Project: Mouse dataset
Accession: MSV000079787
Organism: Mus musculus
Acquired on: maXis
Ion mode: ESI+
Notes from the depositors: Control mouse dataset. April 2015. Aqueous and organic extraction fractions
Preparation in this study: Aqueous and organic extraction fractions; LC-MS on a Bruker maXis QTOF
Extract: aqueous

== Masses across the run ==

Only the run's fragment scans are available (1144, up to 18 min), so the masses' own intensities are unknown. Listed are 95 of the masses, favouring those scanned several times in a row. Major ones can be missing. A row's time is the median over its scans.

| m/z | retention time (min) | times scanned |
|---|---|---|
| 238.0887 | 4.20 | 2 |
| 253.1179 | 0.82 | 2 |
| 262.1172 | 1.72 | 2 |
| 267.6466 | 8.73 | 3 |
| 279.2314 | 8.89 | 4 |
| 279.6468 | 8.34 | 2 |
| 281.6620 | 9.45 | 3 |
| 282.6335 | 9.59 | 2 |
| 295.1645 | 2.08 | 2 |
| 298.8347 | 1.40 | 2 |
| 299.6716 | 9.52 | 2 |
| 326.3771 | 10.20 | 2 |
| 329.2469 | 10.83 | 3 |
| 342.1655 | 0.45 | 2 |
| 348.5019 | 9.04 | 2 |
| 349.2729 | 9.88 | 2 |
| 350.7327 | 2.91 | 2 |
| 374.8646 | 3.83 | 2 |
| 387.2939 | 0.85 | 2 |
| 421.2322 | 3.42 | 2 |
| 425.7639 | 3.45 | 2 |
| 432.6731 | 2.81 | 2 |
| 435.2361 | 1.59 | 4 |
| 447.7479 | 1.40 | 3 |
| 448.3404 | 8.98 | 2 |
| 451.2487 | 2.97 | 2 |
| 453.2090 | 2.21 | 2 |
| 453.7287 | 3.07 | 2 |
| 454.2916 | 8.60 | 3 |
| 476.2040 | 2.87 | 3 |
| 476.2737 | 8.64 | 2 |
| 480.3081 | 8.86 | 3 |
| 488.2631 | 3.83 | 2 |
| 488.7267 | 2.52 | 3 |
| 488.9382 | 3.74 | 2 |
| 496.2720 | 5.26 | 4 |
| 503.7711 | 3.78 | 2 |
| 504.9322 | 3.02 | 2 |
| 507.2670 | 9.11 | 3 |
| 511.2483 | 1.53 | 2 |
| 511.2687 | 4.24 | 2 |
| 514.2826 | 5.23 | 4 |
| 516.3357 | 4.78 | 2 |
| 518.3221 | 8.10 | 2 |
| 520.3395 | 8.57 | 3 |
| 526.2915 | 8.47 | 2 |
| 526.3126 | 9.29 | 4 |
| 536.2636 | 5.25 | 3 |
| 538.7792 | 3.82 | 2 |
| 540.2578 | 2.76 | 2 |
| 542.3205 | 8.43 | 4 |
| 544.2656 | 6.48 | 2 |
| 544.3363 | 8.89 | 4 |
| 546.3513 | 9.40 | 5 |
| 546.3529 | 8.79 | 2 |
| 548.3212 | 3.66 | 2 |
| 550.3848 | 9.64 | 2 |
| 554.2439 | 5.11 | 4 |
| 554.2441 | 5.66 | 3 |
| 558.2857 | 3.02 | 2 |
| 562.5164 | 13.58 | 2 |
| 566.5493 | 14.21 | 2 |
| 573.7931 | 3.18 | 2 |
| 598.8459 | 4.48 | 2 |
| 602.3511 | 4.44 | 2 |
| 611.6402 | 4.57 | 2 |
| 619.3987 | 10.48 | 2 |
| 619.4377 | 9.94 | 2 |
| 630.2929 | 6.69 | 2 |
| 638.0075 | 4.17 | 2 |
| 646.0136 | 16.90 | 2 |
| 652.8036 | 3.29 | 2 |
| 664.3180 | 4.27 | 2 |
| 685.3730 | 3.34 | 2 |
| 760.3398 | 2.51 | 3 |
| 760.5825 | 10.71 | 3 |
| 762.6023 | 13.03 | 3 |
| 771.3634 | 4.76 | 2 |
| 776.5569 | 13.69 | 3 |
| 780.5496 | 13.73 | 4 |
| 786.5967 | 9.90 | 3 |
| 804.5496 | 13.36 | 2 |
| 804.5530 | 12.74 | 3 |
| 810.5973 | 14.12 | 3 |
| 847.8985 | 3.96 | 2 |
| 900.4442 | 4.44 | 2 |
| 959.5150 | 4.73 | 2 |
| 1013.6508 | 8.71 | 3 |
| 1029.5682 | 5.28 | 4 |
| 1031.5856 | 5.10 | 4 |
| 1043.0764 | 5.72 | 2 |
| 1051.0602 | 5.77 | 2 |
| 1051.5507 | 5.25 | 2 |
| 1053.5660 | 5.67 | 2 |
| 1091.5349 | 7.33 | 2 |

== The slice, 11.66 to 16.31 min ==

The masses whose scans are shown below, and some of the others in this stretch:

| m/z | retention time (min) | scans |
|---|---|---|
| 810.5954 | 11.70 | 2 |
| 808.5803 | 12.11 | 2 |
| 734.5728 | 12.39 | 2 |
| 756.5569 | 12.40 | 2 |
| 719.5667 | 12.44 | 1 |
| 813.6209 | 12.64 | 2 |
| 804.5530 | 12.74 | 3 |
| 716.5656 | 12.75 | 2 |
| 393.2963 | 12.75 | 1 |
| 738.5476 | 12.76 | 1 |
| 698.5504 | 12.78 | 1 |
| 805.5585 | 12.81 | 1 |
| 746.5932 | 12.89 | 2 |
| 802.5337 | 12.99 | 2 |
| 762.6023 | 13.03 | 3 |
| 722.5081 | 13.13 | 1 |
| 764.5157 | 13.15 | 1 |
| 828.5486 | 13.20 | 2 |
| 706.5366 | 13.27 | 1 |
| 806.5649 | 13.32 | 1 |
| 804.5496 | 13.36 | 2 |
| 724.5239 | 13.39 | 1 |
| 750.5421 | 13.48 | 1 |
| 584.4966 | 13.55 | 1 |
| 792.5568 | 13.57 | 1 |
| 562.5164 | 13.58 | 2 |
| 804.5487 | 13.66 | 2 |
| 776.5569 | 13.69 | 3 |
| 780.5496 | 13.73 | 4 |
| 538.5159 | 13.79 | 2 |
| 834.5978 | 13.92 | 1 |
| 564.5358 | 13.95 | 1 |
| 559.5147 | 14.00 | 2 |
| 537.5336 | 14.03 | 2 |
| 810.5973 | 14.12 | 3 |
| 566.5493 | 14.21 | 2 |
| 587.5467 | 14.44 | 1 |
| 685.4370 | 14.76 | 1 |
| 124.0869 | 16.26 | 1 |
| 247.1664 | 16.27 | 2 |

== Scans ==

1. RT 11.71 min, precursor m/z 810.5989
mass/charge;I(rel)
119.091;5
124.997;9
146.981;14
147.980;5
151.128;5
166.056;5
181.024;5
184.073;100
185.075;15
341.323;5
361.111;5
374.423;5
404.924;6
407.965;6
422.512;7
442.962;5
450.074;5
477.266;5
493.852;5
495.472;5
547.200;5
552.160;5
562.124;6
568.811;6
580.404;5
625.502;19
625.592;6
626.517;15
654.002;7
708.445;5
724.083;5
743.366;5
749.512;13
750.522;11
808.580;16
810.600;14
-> Likely the lipid PC 38:4 (C46H84NO8P, [M+H]+).
Fragment ions: 147.980 C3H3NO4P+; 181.024 C5H10O5P+; 184.073 C5H15NO4P+; 495.472 C32H63O3+; 625.592 C43H77O2+ (C3H8NO6P lost); 810.600 C46H85NO8P+ (precursor)

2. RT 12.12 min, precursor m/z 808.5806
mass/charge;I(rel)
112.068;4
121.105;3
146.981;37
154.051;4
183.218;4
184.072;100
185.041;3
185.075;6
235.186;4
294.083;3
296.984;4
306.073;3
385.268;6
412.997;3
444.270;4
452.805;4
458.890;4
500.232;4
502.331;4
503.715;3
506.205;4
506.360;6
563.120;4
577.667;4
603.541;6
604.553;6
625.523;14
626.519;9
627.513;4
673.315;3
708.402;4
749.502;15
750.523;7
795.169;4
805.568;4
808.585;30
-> C46H83NO8P+; most likely C46H82NO8P as [M+H]+. No structure assigned.
Fragment ions: 184.072 C5H15NO4P+; 385.268 C18H42O6P+; 506.360 C26H53NO6P+; 808.585 C46H83NO8P+ (precursor)

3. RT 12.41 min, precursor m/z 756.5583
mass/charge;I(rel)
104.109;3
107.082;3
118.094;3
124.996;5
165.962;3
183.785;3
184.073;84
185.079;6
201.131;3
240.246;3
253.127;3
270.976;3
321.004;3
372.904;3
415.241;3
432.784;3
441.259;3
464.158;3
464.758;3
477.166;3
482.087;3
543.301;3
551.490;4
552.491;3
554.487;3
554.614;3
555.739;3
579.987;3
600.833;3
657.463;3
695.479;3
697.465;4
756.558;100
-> Likely the lipid PC 34:3 (C42H78NO8P, [M+H]+). A better scan would help confirm this.
Fragment ions: 184.073 C5H15NO4P+; 756.558 C42H79NO8P+ (precursor)

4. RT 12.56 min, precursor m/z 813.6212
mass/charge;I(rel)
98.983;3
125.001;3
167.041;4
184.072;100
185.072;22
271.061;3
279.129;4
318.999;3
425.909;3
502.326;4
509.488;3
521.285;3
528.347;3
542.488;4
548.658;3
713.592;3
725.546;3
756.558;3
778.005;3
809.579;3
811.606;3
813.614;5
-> A weak lead: PC 38:3, C46H86NO8P, [M+H]+. What was isolated is the M+1 isotope of that ion.

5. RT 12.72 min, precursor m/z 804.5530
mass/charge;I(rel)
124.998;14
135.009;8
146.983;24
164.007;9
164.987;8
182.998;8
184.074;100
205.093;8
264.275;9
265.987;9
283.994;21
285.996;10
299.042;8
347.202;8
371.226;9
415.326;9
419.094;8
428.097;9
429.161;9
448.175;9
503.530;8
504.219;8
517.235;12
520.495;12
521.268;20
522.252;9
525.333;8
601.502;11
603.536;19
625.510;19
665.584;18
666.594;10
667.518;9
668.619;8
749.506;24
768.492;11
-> C46H79NO8P+; most likely C46H78NO8P as [M+H]+. No structure assigned. Likely class: Glycerophospholipids.
Fragment ions: 146.983 C4H4O4P+; 283.994 C10H7NO7P+; 347.202 C24H27O2+; 521.268 C28H42O7P+; 525.333 C29H50O6P+; 603.536 C39H71O4+; 665.584 C45H77O3+ (CH2NO5P lost); 667.518 C43H72O3P+ (C3H7NO5 lost); 749.506 C43H74O8P+ (C3H5N lost)

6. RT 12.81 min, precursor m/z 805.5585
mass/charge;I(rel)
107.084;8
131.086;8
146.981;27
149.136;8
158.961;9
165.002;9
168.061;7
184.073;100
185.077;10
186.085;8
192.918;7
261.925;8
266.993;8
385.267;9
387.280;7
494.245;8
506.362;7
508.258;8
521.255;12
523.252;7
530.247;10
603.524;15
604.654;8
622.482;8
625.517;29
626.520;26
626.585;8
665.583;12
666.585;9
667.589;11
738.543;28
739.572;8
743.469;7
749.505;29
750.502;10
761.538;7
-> A weak lead: PC 38:7, C46H78NO8P, [M+H]+. What was isolated is the M+1 isotope of that ion.

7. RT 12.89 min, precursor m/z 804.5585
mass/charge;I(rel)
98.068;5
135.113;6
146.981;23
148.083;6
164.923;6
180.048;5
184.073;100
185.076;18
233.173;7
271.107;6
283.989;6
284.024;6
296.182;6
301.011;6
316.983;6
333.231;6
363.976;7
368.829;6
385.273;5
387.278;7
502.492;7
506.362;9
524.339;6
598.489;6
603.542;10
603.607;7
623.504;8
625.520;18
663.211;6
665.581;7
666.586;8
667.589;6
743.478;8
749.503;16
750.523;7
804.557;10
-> Likely the lipid PC 38:7 (C46H78NO8P, [M+H]+). A better scan would help confirm this.
Fragment ions: 184.073 C5H15NO4P+; 233.173 C12H25O4+; 271.107 C13H20O4P+; 502.492 C34H64NO+; 598.489 C35H69NO4P+; 749.503 C43H74O8P+ (C3H5N lost); 750.523 C46H73NO5P+ (3 H2O lost); 804.557 C46H79NO8P+ (precursor)

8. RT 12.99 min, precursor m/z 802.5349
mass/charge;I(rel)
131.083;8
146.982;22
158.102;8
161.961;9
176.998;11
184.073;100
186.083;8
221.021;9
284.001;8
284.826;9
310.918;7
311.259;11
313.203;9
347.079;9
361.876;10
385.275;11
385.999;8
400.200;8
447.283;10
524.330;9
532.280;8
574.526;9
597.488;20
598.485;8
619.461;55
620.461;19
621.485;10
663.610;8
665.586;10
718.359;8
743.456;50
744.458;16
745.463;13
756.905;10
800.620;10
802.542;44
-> Likely the lipid PC 38:8 (C46H76NO8P, [M+H]+).
Fragment ions: 184.073 C5H15NO4P+; 311.259 C19H35O3+; 347.079 C21H16O3P+; 400.200 C23H31NO3P+; 447.283 C23H44O6P+; 532.280 C29H43NO6P+; 665.586 C45H77O3+ (CNO5P lost); 743.456 C43H68O8P+ (C3H9N lost); 802.542 C46H77NO8P+ (precursor)

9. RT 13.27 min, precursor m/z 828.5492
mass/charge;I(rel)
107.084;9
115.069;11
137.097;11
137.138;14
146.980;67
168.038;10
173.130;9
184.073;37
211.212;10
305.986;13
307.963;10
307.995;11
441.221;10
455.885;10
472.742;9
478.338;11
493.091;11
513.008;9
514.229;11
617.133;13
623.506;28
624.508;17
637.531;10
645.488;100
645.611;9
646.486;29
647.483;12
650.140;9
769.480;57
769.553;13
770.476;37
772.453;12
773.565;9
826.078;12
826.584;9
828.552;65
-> Likely the lipid PC O-38:7;O (C46H80NO8P, [M+Na]+).
Fragment ions: 107.084 C8H11+; 137.097 C9H13O+; 146.980 C2H5NaO4P+; 514.229 C26H38NNaO6P+; 623.506 C41H67O4+; 769.480 C43H71NaO8P+ (C3H9N lost); 770.476 C42H70NNaO8P+ (C4H10 lost); 828.552 C46H80NNaO8P+ (precursor)

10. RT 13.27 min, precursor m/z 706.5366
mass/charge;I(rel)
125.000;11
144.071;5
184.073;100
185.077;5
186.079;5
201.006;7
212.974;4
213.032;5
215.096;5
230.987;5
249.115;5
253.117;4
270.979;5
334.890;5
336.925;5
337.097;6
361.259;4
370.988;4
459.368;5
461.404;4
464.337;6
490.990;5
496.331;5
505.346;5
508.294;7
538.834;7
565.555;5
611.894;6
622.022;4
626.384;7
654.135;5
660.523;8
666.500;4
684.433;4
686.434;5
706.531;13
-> PC 30:0, C38H76NO8P, [M+H]+; phosphatidylcholine by its class-specific fragments.
Fragment ions: 125.000 C2H6O4P+; 253.117 C10H22O5P+; 565.555 C37H73O3+ (CH4NO5P lost); 666.500 C35H73NO8P+ (C3H4 lost); 706.531 C38H77NO8P+ (precursor)

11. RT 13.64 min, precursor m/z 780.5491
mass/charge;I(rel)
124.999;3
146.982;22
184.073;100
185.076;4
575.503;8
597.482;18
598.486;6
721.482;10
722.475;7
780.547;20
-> Tentative composition C42H80NNaO8P+. Likely class: Glycerophospholipids.
Fragment ions: 146.982 C2H5NaO4P+; 722.475 C38H70NNaO8P+ (C4H10 lost); 780.547 C42H80NNaO8P+ (precursor)

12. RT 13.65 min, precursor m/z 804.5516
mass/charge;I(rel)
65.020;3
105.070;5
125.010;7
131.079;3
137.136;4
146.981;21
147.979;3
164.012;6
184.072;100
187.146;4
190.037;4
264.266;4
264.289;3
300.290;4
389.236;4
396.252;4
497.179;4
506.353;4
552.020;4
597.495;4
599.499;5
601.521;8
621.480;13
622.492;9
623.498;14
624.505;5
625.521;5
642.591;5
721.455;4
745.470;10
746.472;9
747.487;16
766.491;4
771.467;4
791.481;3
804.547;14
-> C46H79NO8P+; most likely C46H78NO8P as [M+H]+. No structure assigned. A better scan would help confirm this.
Fragment ions: 105.070 C8H9+; 184.072 C5H15NO4P+; 264.266 C18H34N+; 300.290 C18H38NO2+; 599.499 C39H67O4+; 601.521 C39H69O4+; 624.505 C37H71NO4P+ (C9H8O4 lost); 625.521 C41H69O4+ (C5H10NO4P lost); 746.472 C42H69NO8P+ (C4H10 lost); 747.487 C43H72O8P+ (C3H7N lost); 804.547 C46H79NO8P+ (precursor)

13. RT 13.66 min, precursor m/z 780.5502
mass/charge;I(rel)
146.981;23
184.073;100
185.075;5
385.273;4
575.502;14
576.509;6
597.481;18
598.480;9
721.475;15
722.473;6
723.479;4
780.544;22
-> Tentative composition C42H80NNaO8P+. Likely class: Glycerophospholipids.
Fragment ions: 146.981 C2H5NaO4P+; 721.475 C39H71NaO8P+ (C3H9N lost); 722.473 C38H70NNaO8P+ (C4H10 lost); 780.544 C42H80NNaO8P+ (precursor)

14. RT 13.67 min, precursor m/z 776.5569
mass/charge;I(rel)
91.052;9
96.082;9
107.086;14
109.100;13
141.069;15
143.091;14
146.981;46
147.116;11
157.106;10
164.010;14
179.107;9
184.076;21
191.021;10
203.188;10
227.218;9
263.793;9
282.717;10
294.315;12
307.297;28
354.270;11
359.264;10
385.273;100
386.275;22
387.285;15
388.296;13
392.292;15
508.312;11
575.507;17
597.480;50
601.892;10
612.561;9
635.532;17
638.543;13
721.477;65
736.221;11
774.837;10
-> Tentative composition C45H79NO7P+.
Fragment ions: 107.086 C8H11+; 109.100 C8H13+; 141.069 C11H9+; 147.116 C11H15+; 164.010 C4H7NO4P+; 179.107 C11H15O2+; 184.076 C12H10NO+; 294.315 C20H40N+; 307.297 C21H39O+; 387.285 C25H39O3+; 508.312 C28H47NO5P+

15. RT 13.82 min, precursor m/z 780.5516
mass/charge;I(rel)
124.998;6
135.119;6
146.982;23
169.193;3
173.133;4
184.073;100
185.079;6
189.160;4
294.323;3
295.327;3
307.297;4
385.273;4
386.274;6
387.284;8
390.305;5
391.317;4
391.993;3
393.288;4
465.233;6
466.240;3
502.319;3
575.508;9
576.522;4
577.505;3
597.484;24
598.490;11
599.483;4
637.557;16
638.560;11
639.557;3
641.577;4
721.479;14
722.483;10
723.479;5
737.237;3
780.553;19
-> Tentative composition C42H80NNaO8P+.
Fragment ions: 146.982 C2H5NaO4P+; 173.133 C13H17+; 387.284 C23H40NaO3+; 465.233 C23H39NaO6P+; 721.479 C39H71NaO8P+ (C3H9N lost); 780.553 C42H80NNaO8P+ (precursor)

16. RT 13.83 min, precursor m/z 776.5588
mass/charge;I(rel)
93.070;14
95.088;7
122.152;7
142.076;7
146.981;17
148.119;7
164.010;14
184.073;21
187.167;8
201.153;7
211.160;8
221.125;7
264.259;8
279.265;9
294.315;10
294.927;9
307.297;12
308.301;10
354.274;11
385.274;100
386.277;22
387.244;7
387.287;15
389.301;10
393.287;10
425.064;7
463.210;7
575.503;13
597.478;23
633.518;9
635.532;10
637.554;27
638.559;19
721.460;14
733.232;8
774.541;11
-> Tentative composition C45H79NO7P+.
Fragment ions: 93.070 C7H9+; 164.010 C4H7NO4P+; 184.073 C5H15NO4P+; 187.167 C11H23O2+; 279.265 C19H35O+; 294.315 C20H40N+; 307.297 C21H39O+; 354.274 C17H41NO4P+; 385.274 C25H37O3+; 387.287 C25H39O3+; 389.301 C25H41O3+; 575.503 C37H67O4+; 637.554 C43H73O3+ (C2H6NO4P lost)

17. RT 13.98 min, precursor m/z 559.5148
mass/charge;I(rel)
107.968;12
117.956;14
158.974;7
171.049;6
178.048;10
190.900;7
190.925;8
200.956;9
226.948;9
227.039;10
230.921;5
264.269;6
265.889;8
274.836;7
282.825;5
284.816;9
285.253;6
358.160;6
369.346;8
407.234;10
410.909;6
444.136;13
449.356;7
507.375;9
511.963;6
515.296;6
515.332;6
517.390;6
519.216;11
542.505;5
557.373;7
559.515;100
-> Composition C34H68N2NaO2+; not identified further. Another ion of the same compound would help confirm this.

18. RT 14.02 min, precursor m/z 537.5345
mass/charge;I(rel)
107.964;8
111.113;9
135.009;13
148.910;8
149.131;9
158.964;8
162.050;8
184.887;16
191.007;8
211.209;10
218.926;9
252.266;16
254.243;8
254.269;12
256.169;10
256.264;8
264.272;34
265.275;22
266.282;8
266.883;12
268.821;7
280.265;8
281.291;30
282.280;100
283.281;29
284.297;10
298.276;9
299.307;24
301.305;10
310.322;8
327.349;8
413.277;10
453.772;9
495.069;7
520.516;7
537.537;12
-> C34H69N2O2+; most likely C34H68N2O2 as [M+H]+. No structure assigned. A better scan would help confirm this.
Possible structures for C34H68N2O2 [M+H]+ (probability): N-[2-(hexadecanoylamino)ethyl]hexadecanamide, CCCCCCCCCCCCCCCC(=O)NCCNC(=O)CCCCCCCCCCCCCCC, p=25%; 2-hexyl-N-[2-(2-hexyldecanoylamino)ethyl]decanamide, CCCCCCCCC(CCCCCC)C(=O)NCCNC(=O)C(CCCCCC)CCCCCCCC, p=3%; not listed, p=72%
Fragment ions: 149.131 C11H17+; 252.266 C17H34N+; 256.264 C16H34NO+; 266.282 C18H36N+; 280.265 C18H34NO+; 282.280 C18H36NO+; 299.307 C18H39N2O+; 537.537 C34H69N2O2+ (precursor)

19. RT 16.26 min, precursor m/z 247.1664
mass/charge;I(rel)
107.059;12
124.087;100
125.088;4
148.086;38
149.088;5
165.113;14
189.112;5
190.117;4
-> Tentative composition C12H19N6+.
Fragment ions: 107.059 C6H7N2+ (C6H12N4 lost); 124.087 C6H10N3+ (C6H9N3 lost); 148.086 C8H10N3+ (C4H9N3 lost); 165.113 C8H13N4+ (C4H6N2 lost); 189.112 C10H13N4+ (C2H6N2 lost)

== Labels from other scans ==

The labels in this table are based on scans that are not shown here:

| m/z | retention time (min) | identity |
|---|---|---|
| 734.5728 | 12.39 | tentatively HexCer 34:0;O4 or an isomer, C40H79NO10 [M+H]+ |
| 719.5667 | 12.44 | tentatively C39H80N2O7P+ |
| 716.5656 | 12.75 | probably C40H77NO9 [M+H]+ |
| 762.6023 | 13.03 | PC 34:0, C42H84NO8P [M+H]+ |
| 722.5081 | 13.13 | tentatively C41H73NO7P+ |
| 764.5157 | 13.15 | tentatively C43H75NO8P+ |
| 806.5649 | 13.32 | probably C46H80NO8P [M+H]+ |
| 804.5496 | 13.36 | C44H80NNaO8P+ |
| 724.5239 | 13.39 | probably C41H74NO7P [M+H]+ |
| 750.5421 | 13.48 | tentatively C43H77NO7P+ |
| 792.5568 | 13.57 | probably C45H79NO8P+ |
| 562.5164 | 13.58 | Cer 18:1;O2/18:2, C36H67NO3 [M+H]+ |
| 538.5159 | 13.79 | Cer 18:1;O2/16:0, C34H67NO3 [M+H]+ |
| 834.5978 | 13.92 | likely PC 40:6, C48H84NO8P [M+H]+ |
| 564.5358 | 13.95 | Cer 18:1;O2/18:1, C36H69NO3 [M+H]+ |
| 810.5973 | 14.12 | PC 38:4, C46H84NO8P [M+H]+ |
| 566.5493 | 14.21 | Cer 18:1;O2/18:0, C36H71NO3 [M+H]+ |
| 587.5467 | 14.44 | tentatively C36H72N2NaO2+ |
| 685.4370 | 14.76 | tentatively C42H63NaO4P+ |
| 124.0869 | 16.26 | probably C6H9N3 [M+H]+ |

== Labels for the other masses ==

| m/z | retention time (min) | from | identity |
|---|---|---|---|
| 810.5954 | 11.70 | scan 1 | likely PC 38:4, C46H84NO8P [M+H]+ |
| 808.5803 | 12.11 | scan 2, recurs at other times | probably C46H82NO8P [M+H]+ (perhaps background, or a peak's tail) |
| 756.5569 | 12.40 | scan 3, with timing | likely PC 34:3, C42H78NO8P [M+H]+, though it may just be [M+Na]+ of the molecule that gives 734.5728 (tentatively HexCer 34:0;O4 or an isomer) |
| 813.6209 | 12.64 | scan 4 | perhaps an isotope peak of C46H87NO8P+ |
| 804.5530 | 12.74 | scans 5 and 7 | likely PC 38:7, C46H78NO8P [M+H]+ |
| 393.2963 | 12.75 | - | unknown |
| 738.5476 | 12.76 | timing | probably [M+Na]+ of the molecule that gives 716.5656 (C40H77NO9) |
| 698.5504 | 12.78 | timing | probably [M+H-H2O]+ of the molecule that gives 716.5656 (C40H77NO9) |
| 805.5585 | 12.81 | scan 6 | perhaps an isotope peak of C46H79NO8P+ |
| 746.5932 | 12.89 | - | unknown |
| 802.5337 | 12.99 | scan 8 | likely PC 38:8, C46H76NO8P [M+H]+ |
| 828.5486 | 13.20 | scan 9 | likely PC O-38:7;O, C46H80NO8P [M+Na]+ |
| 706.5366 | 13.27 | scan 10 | PC 30:0, C38H76NO8P [M+H]+ |
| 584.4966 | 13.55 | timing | probably [M+Na]+ of the molecule that gives 562.5164 (Cer 18:1;O2/18:2) |
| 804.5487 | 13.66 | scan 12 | probably C46H78NO8P [M+H]+ |
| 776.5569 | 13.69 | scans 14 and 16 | tentatively C45H79NO7P+ |
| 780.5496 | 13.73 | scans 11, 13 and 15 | tentatively C42H80NNaO8P+ |
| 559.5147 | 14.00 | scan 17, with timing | probably [M+Na]+ of the molecule that gives 537.5336 (C34H68N2O2) |
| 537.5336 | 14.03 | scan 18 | probably C34H68N2O2 [M+H]+ |
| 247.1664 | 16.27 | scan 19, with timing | probably [2M+H]+ of the molecule that gives 124.0869 (C6H9N3) |

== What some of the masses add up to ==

- At 12.75 min, 3 masses probably come from one molecule, C40H77NO9: 716.5656 [M+H]+, 738.5476 [M+Na]+ and 698.5504 [M+H-H2O]+.
- At 13.58 min, 2 masses probably come from one molecule, Cer 18:1;O2/18:2 (C36H67NO3): 562.5164 [M+H]+ and 584.4966 [M+Na]+.
- At 14.03 min, 2 masses probably come from one molecule, C34H68N2O2: 537.5336 [M+H]+ and 559.5147 [M+Na]+.
- At 16.26 min, 2 masses probably come from one molecule, C6H9N3: 124.0869 [M+H]+ and 247.1664 [2M+H]+.